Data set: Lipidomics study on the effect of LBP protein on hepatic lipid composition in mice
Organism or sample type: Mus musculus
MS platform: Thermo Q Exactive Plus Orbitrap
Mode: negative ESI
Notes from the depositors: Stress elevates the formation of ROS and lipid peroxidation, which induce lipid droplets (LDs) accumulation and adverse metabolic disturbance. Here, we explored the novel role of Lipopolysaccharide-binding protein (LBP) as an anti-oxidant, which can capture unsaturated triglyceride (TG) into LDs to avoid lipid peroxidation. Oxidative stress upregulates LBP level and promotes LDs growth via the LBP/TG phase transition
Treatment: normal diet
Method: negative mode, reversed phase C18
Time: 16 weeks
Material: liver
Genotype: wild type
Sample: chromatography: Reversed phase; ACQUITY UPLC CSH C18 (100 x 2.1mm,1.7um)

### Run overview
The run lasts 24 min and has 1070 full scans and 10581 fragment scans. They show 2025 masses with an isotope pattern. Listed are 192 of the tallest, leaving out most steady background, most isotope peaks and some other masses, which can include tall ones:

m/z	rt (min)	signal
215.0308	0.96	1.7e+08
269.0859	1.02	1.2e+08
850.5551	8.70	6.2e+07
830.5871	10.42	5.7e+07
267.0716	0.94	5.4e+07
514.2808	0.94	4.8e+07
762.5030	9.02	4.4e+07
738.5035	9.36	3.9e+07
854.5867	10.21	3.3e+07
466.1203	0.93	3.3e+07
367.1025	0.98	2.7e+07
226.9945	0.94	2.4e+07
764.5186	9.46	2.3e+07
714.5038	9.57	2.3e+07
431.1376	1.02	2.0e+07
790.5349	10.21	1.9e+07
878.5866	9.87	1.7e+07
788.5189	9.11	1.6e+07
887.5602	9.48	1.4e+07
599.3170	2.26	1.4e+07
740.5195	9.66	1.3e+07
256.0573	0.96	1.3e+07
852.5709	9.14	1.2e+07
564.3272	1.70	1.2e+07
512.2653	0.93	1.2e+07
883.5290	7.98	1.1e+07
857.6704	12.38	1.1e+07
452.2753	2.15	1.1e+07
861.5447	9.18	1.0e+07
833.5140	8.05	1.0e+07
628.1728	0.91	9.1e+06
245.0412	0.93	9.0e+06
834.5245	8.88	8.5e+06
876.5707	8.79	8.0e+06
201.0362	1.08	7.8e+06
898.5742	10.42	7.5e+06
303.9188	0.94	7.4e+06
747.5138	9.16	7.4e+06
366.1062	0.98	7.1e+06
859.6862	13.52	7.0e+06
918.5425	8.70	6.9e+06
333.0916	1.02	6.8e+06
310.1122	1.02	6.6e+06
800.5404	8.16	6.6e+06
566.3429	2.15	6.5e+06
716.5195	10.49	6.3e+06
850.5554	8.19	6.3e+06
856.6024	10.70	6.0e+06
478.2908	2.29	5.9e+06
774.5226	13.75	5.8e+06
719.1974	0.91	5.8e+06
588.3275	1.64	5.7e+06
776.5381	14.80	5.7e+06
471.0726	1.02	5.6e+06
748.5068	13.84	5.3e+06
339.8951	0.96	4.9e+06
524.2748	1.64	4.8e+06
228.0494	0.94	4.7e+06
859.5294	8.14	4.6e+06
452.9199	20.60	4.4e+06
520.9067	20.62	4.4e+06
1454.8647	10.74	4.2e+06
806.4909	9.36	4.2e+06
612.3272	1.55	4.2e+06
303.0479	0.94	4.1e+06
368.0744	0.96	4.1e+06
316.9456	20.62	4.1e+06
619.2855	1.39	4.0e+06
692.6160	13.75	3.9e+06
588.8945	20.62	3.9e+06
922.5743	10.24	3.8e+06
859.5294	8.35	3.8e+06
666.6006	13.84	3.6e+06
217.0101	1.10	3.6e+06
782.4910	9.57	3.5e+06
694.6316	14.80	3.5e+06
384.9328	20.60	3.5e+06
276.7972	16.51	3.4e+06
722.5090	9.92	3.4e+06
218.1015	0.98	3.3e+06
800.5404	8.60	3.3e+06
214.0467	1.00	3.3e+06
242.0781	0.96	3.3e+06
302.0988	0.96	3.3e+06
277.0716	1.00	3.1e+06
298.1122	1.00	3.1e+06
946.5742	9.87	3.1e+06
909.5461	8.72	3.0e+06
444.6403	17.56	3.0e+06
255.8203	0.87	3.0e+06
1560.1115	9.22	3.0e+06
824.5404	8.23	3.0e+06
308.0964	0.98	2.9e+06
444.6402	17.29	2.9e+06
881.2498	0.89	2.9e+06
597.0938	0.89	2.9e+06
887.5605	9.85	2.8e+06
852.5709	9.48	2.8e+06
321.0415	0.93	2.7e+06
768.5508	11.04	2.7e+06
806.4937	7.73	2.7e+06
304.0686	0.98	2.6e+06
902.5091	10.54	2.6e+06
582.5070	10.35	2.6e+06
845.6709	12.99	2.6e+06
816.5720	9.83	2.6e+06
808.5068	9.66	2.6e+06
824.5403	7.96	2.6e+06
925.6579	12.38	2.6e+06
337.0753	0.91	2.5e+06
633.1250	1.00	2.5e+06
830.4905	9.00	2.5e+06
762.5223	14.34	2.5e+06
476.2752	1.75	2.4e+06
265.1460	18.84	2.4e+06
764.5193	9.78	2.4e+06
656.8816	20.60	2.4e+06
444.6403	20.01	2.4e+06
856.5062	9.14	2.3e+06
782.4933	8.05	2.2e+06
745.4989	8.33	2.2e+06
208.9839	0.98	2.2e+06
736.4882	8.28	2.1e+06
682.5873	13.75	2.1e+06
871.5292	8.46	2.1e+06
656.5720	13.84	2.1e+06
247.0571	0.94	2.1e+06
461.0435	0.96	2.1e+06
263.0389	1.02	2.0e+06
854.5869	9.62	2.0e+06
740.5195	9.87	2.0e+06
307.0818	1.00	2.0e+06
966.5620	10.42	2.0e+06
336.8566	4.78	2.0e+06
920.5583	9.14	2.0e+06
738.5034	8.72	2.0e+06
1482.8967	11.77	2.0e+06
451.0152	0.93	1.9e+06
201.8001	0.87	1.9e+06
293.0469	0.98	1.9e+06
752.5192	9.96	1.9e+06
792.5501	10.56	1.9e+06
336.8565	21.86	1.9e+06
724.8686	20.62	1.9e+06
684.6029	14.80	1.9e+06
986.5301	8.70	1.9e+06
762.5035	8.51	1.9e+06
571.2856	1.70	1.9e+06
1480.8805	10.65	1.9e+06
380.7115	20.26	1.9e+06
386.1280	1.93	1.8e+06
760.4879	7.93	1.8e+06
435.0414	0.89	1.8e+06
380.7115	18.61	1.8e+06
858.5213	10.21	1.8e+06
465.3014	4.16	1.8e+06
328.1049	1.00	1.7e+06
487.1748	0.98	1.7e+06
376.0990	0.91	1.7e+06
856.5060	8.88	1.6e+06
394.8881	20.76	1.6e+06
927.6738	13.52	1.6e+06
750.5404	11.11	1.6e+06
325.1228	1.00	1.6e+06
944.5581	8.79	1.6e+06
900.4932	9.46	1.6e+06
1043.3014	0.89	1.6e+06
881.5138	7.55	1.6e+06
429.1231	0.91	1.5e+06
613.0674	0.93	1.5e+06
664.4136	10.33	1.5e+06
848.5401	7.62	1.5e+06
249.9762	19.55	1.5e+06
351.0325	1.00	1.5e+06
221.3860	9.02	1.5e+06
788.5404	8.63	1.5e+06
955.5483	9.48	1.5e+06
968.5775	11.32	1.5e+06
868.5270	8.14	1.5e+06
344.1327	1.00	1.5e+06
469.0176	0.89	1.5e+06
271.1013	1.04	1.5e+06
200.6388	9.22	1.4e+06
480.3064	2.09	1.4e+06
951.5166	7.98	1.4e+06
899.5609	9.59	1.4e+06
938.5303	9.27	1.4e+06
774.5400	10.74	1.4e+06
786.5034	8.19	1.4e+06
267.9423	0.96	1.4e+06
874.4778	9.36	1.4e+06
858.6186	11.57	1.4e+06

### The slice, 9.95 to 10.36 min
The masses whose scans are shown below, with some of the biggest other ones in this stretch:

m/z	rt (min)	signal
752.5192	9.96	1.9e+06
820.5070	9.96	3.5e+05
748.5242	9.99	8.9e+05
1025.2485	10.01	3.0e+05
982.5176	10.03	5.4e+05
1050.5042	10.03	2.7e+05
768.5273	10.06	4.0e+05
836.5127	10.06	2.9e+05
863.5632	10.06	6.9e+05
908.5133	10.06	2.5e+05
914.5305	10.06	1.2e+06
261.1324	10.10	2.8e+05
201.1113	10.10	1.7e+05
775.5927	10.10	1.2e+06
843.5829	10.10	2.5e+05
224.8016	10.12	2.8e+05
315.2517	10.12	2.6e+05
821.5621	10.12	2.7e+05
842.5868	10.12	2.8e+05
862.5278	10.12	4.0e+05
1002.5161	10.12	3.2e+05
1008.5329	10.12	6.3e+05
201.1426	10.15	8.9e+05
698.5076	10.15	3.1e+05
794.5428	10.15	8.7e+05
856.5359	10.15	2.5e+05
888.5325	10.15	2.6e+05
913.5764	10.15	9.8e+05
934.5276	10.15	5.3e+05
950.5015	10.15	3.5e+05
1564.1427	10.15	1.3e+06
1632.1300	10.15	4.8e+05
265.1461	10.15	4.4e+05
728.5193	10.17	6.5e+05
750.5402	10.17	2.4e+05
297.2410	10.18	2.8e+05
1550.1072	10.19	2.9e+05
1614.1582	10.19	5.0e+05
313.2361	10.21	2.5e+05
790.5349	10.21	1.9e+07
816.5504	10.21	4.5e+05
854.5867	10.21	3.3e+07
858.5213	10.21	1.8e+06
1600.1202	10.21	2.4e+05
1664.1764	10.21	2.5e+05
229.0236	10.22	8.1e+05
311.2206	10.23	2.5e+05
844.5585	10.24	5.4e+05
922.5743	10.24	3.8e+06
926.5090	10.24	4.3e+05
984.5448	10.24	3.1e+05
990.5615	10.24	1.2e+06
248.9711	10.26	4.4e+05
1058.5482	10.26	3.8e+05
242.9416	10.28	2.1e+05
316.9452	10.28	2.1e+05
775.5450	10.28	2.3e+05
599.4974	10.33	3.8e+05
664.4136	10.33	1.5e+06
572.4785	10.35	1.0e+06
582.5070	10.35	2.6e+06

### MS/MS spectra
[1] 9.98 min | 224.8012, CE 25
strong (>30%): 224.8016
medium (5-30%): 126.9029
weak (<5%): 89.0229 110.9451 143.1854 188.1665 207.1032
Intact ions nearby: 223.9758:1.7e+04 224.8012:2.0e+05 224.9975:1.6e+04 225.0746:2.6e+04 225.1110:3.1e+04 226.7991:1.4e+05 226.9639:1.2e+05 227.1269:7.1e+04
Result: Likely inorganic or metal-containing ion.

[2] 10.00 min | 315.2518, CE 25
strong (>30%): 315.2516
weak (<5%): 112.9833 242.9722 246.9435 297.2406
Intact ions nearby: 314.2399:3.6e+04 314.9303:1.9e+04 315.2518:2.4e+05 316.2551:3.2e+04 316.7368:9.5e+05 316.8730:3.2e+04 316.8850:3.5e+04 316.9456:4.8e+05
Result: Tentative composition C18H35O4-. This scan alone may not settle the call.

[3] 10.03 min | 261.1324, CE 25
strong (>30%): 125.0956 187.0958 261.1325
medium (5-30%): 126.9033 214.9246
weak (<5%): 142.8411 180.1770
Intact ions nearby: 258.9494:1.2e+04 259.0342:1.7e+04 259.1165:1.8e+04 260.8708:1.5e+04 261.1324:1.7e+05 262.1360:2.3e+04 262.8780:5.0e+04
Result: The ion is C12H21O6-. This scan alone may not settle the call.
Annotated peaks: 125.0956 = C8H13O- (loss of C4H8O5); 187.0958 = C9H15O4- (loss of C3H6O2); 261.1325 = precursor

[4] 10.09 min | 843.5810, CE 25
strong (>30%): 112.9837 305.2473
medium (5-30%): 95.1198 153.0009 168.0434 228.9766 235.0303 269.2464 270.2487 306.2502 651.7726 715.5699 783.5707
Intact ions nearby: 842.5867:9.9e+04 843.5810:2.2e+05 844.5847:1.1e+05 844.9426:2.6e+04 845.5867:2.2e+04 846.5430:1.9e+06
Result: Tentative composition C43H85N2NaO10P-. Another ion of the same compound would help confirm this.
Annotated peaks: 112.9837 = C2H2NaO4-; 168.0434 = C11H6NO-; 269.2464 = C17H33O2-; 305.2473 = C20H33O2-

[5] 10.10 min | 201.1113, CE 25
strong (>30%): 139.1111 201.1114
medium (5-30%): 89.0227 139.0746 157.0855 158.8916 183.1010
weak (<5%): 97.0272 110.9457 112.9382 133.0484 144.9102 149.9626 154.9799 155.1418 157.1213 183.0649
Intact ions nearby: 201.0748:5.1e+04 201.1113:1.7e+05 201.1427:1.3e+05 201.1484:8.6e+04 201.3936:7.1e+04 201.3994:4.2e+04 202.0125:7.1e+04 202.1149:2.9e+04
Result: Tentative composition C10H17O4-. The spectrum may be mixed.
Annotated peaks: 139.0746 = C8H11O2- (loss of C2H6O2); 139.1111 = C9H15O- (loss of CH2O3); 157.0855 = C8H13O3- (loss of C2H4O); 157.1213 = C9H17O2- (loss of CO2); 183.1010 = C10H15O3- (loss of H2O); 201.1114 = precursor

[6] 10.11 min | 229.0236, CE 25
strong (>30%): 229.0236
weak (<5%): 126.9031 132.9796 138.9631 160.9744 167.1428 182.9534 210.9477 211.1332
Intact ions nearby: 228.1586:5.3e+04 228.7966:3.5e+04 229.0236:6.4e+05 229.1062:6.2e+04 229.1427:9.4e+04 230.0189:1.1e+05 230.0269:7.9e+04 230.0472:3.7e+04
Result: Likely inorganic or metal-containing ion.

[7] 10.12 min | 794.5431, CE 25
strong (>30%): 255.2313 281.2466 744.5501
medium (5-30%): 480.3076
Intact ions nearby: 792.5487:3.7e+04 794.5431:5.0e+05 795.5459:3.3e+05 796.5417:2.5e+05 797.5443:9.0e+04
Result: Tentative composition C42H82ClNO8P-.
Annotated peaks: 255.2313 = C16H31O2-; 281.2466 = C18H33O2-

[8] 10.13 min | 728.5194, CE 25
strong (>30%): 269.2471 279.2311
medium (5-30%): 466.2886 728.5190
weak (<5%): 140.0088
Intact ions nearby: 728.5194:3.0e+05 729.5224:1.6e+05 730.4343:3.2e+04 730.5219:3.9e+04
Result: Ion C40H75NO8P-, likely [M-H]- of C40H76NO8P; structure open. Class: Glycerophospholipids.
Annotated peaks: 269.2471 = C17H33O2-; 279.2311 = C18H31O2-; 466.2886 = C22H45NO7P-; 728.5190 = precursor

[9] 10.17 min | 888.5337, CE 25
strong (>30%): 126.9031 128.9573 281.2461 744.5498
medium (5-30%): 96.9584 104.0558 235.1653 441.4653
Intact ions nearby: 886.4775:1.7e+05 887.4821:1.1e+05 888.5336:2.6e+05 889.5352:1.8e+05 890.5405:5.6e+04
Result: Tentative composition C47H78F3NO9P-. Another ion of the same compound would help confirm this.

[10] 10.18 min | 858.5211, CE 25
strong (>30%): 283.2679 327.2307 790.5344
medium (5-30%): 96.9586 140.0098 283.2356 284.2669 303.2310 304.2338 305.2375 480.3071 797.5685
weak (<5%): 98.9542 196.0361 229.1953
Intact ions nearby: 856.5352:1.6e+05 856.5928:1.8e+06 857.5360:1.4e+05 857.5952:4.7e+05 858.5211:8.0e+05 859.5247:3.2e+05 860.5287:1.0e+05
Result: Probably PE 40:6, C45H78NO8P, as [M-H+HCOONa]-. Another ion of the same compound would help confirm this.
Annotated peaks: 229.1953 = C17H25-; 303.2310 = C20H31O2-; 327.2307 = C22H31O2-; 790.5344 = C45H77NO8P- (loss of CHNaO2)

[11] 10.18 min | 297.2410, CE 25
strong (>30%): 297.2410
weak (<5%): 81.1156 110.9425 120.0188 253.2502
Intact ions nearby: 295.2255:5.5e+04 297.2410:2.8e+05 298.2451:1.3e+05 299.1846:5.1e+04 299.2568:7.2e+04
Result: Tentative composition C18H33O3-. This scan alone may not settle the call.

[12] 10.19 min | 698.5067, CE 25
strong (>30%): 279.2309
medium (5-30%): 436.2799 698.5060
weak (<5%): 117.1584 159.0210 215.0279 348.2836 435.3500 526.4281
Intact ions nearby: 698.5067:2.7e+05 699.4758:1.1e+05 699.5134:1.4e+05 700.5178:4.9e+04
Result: Ion C39H73NO7P-, likely [M-H]- of C39H74NO7P; structure open. Class: Glycerophospholipids. This scan alone may not settle the call.
Annotated peaks: 279.2309 = C18H31O2-; 436.2799 = C21H43NO6P-; 698.5060 = precursor

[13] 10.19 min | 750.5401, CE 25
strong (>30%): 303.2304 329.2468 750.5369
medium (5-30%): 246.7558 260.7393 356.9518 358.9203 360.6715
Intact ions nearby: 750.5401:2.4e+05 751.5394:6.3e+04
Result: Ion C43H77NO7P-, likely [M-H]- of C43H78NO7P; structure open. Class: Glycerophospholipids.
Annotated peaks: 303.2304 = C20H31O2-; 329.2468 = C22H33O2-; 750.5369 = precursor

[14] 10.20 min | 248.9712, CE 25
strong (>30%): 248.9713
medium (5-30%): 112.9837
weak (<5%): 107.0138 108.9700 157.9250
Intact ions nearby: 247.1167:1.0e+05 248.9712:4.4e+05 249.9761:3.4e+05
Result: Likely inorganic or metal-containing ion.

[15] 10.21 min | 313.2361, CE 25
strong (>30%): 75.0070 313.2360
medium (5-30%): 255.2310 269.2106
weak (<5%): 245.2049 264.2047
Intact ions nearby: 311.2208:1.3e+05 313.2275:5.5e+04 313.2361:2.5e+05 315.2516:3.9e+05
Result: Ion C18H33O4-, likely [M-H]- of C18H34O4; structure open.

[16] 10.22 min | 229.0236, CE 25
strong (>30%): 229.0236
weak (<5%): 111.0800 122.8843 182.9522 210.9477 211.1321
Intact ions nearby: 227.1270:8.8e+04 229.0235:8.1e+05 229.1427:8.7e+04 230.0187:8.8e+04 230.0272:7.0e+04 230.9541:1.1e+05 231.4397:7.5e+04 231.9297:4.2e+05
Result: Likely inorganic or metal-containing ion. This scan alone may not settle the call.

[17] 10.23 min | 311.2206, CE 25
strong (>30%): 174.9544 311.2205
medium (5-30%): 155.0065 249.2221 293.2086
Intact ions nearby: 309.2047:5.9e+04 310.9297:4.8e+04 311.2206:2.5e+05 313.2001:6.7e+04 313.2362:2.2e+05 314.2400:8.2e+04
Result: Tentative composition C18H31O4-.

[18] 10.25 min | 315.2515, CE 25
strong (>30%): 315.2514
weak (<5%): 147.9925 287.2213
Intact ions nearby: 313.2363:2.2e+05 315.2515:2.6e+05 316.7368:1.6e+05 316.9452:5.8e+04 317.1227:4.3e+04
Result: Ion C18H35O4-, likely [M-H]- of C18H36O4; structure open. This scan alone may not settle the call.
Annotated peaks: 287.2213 = C16H31O4- (loss of C2H4); 315.2514 = precursor
Possible structures for C18H36O4 [M-H]- (probability): 9,18-dihydroxyoctadecanoic acid, O=C(O)CCCCCCCC(O)CCCCCCCCCO 0.18; 9,10-Dihydroxystearic acid, CCCCCCCCC(O)C(O)CCCCCCCC(=O)O 0.12; 10,18-dihydroxyoctadecanoic acid, O=C(O)CCCCCCCCC(O)CCCCCCCCO 0.09; not listed 0.61

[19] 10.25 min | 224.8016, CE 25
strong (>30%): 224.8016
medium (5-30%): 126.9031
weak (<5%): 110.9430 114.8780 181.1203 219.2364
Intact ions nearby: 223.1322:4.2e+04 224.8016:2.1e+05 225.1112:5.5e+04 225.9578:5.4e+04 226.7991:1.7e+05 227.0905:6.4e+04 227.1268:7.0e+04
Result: Likely inorganic or metal-containing ion.

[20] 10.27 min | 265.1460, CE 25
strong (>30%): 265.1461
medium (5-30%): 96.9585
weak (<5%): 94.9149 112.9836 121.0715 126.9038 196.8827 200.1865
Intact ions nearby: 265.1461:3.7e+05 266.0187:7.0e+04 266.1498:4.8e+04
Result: Likely inorganic or metal-containing ion.

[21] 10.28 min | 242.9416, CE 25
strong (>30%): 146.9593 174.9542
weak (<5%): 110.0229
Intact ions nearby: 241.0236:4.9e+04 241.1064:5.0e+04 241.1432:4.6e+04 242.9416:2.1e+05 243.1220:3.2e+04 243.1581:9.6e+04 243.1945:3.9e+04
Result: Likely inorganic or metal-containing ion.

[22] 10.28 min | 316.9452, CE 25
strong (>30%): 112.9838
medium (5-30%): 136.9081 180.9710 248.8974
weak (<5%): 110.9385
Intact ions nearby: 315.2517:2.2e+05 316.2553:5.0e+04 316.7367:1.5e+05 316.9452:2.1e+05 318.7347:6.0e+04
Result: Likely inorganic or metal-containing ion.

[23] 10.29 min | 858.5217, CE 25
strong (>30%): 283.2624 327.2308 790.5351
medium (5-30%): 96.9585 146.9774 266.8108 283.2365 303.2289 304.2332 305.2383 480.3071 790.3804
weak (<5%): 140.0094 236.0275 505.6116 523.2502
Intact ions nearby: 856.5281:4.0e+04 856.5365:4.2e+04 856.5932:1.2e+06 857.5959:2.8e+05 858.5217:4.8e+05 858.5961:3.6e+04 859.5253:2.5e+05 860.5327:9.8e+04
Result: Probably PE 40:6, C45H78NO8P, as [M-H+HCOONa]-. Another ion of the same compound would help confirm this.
Annotated peaks: 283.2624 = C18H35O2-; 303.2289 = C18H32NaO2-; 327.2308 = C22H31O2-; 790.5351 = C45H77NO8P- (loss of CHNaO2)

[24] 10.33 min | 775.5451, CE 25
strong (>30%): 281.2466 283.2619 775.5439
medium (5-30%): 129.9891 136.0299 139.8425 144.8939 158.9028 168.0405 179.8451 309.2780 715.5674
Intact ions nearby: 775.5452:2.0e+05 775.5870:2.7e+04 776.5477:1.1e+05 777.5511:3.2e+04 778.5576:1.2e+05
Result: Ion C42H80O10P-, likely [M-H]- of C42H81O10P; structure open. Class: Glycerophospholipids.
Annotated peaks: 129.9891 = C4H2O5-•; 281.2466 = C18H33O2-; 283.2619 = C18H35O2-; 309.2780 = C20H37O2-; 775.5439 = precursor

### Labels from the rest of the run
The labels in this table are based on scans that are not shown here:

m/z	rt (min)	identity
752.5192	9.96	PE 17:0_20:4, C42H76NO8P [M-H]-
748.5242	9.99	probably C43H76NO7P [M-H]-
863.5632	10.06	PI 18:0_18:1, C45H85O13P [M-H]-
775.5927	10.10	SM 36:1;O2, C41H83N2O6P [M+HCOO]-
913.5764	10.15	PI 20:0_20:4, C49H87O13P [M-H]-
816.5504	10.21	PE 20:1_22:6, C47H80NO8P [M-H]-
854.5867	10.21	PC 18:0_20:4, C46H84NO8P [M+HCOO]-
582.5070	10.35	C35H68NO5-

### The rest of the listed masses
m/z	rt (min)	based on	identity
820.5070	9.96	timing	probably [M-H+HCOONa]- of the molecule that gives 752.5192 (PE 17:0_20:4)
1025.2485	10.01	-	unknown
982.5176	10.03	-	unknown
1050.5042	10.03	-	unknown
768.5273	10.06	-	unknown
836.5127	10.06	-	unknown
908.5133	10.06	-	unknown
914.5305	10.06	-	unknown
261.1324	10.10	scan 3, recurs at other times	probably C12H21O6- (perhaps background, or a peak's tail)
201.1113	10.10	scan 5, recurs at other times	tentatively C10H17O4- (the spectrum may be mixed) (perhaps background, or a peak's tail)
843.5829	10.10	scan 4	tentatively C43H85N2NaO10P-
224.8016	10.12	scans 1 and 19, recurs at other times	probably an inorganic or metal-containing ion (perhaps background, or a peak's tail)
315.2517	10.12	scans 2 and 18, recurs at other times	probably C18H36O4 [M-H]- (perhaps background, or a peak's tail)
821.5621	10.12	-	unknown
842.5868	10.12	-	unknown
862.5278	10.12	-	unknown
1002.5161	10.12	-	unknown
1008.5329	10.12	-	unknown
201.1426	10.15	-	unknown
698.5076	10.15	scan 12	probably C39H74NO7P [M-H]-
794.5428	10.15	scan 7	tentatively C42H82ClNO8P-
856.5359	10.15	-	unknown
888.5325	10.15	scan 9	tentatively C47H78F3NO9P-
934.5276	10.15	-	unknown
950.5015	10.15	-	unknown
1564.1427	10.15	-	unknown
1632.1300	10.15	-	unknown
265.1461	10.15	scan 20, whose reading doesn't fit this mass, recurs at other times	unknown (perhaps background, or a peak's tail)
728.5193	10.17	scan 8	probably C40H76NO8P [M-H]-
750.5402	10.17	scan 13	probably C43H78NO7P [M-H]-
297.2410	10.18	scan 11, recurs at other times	tentatively C18H33O3- (perhaps background, or a peak's tail)
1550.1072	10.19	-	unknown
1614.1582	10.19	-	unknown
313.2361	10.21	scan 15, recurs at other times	probably C18H34O4 [M-H]- (perhaps background, or a peak's tail)
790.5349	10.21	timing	probably [M-H]- of the molecule that gives 858.5213 (likely PE 40:6)
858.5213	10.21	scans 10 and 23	likely PE 40:6, C45H78NO8P [M-H+HCOONa]-
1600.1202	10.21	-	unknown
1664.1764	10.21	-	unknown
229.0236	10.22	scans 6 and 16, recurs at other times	probably an inorganic or metal-containing ion (perhaps background, or a peak's tail)
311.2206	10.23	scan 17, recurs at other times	tentatively C18H31O4- (perhaps background, or a peak's tail)
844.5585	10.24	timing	probably [M+Cl]- of the molecule that gives 854.5867 (PC 18:0_20:4)
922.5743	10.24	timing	probably [M+HCOO+HCOONa]- of the molecule that gives 854.5867 (PC 18:0_20:4)
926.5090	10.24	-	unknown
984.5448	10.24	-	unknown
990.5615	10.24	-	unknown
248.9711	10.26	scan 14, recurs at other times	probably an inorganic or metal-containing ion (perhaps background, or a peak's tail)
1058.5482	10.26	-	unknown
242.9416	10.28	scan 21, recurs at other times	probably an inorganic or metal-containing ion (perhaps background, or a peak's tail)
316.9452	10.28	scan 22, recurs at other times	probably an inorganic or metal-containing ion (perhaps background, or a peak's tail)
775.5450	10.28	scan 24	probably C42H81O10P [M-H]-
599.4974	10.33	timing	probably [M+NO3]- of the molecule that gives 582.5070 (C34H67NO3)
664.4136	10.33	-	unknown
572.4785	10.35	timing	probably [M+Cl]- of the molecule that gives 582.5070 (C34H67NO3)

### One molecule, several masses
- At 9.96 min, 2 masses probably come from one molecule, PE 17:0_20:4 (C42H76NO8P): 752.5192 [M-H]- and 820.5070 [M-H+HCOONa]-.
- At 10.21 min, 2 masses probably come from one molecule, likely PE 40:6 (C45H78NO8P): 858.5213 [M-H+HCOONa]- and 790.5349 [M-H]-.
- At 10.21 min, 3 masses probably come from one molecule, PC 18:0_20:4 (C46H84NO8P): 854.5867 [M+HCOO]-, 844.5585 [M+Cl]- and 922.5743 [M+HCOO+HCOONa]-.
- At 10.35 min, 3 masses probably come from one molecule, C34H67NO3: 582.5070 [M+HCOO]-, 572.4785 [M+Cl]- and 599.4974 [M+NO3]-.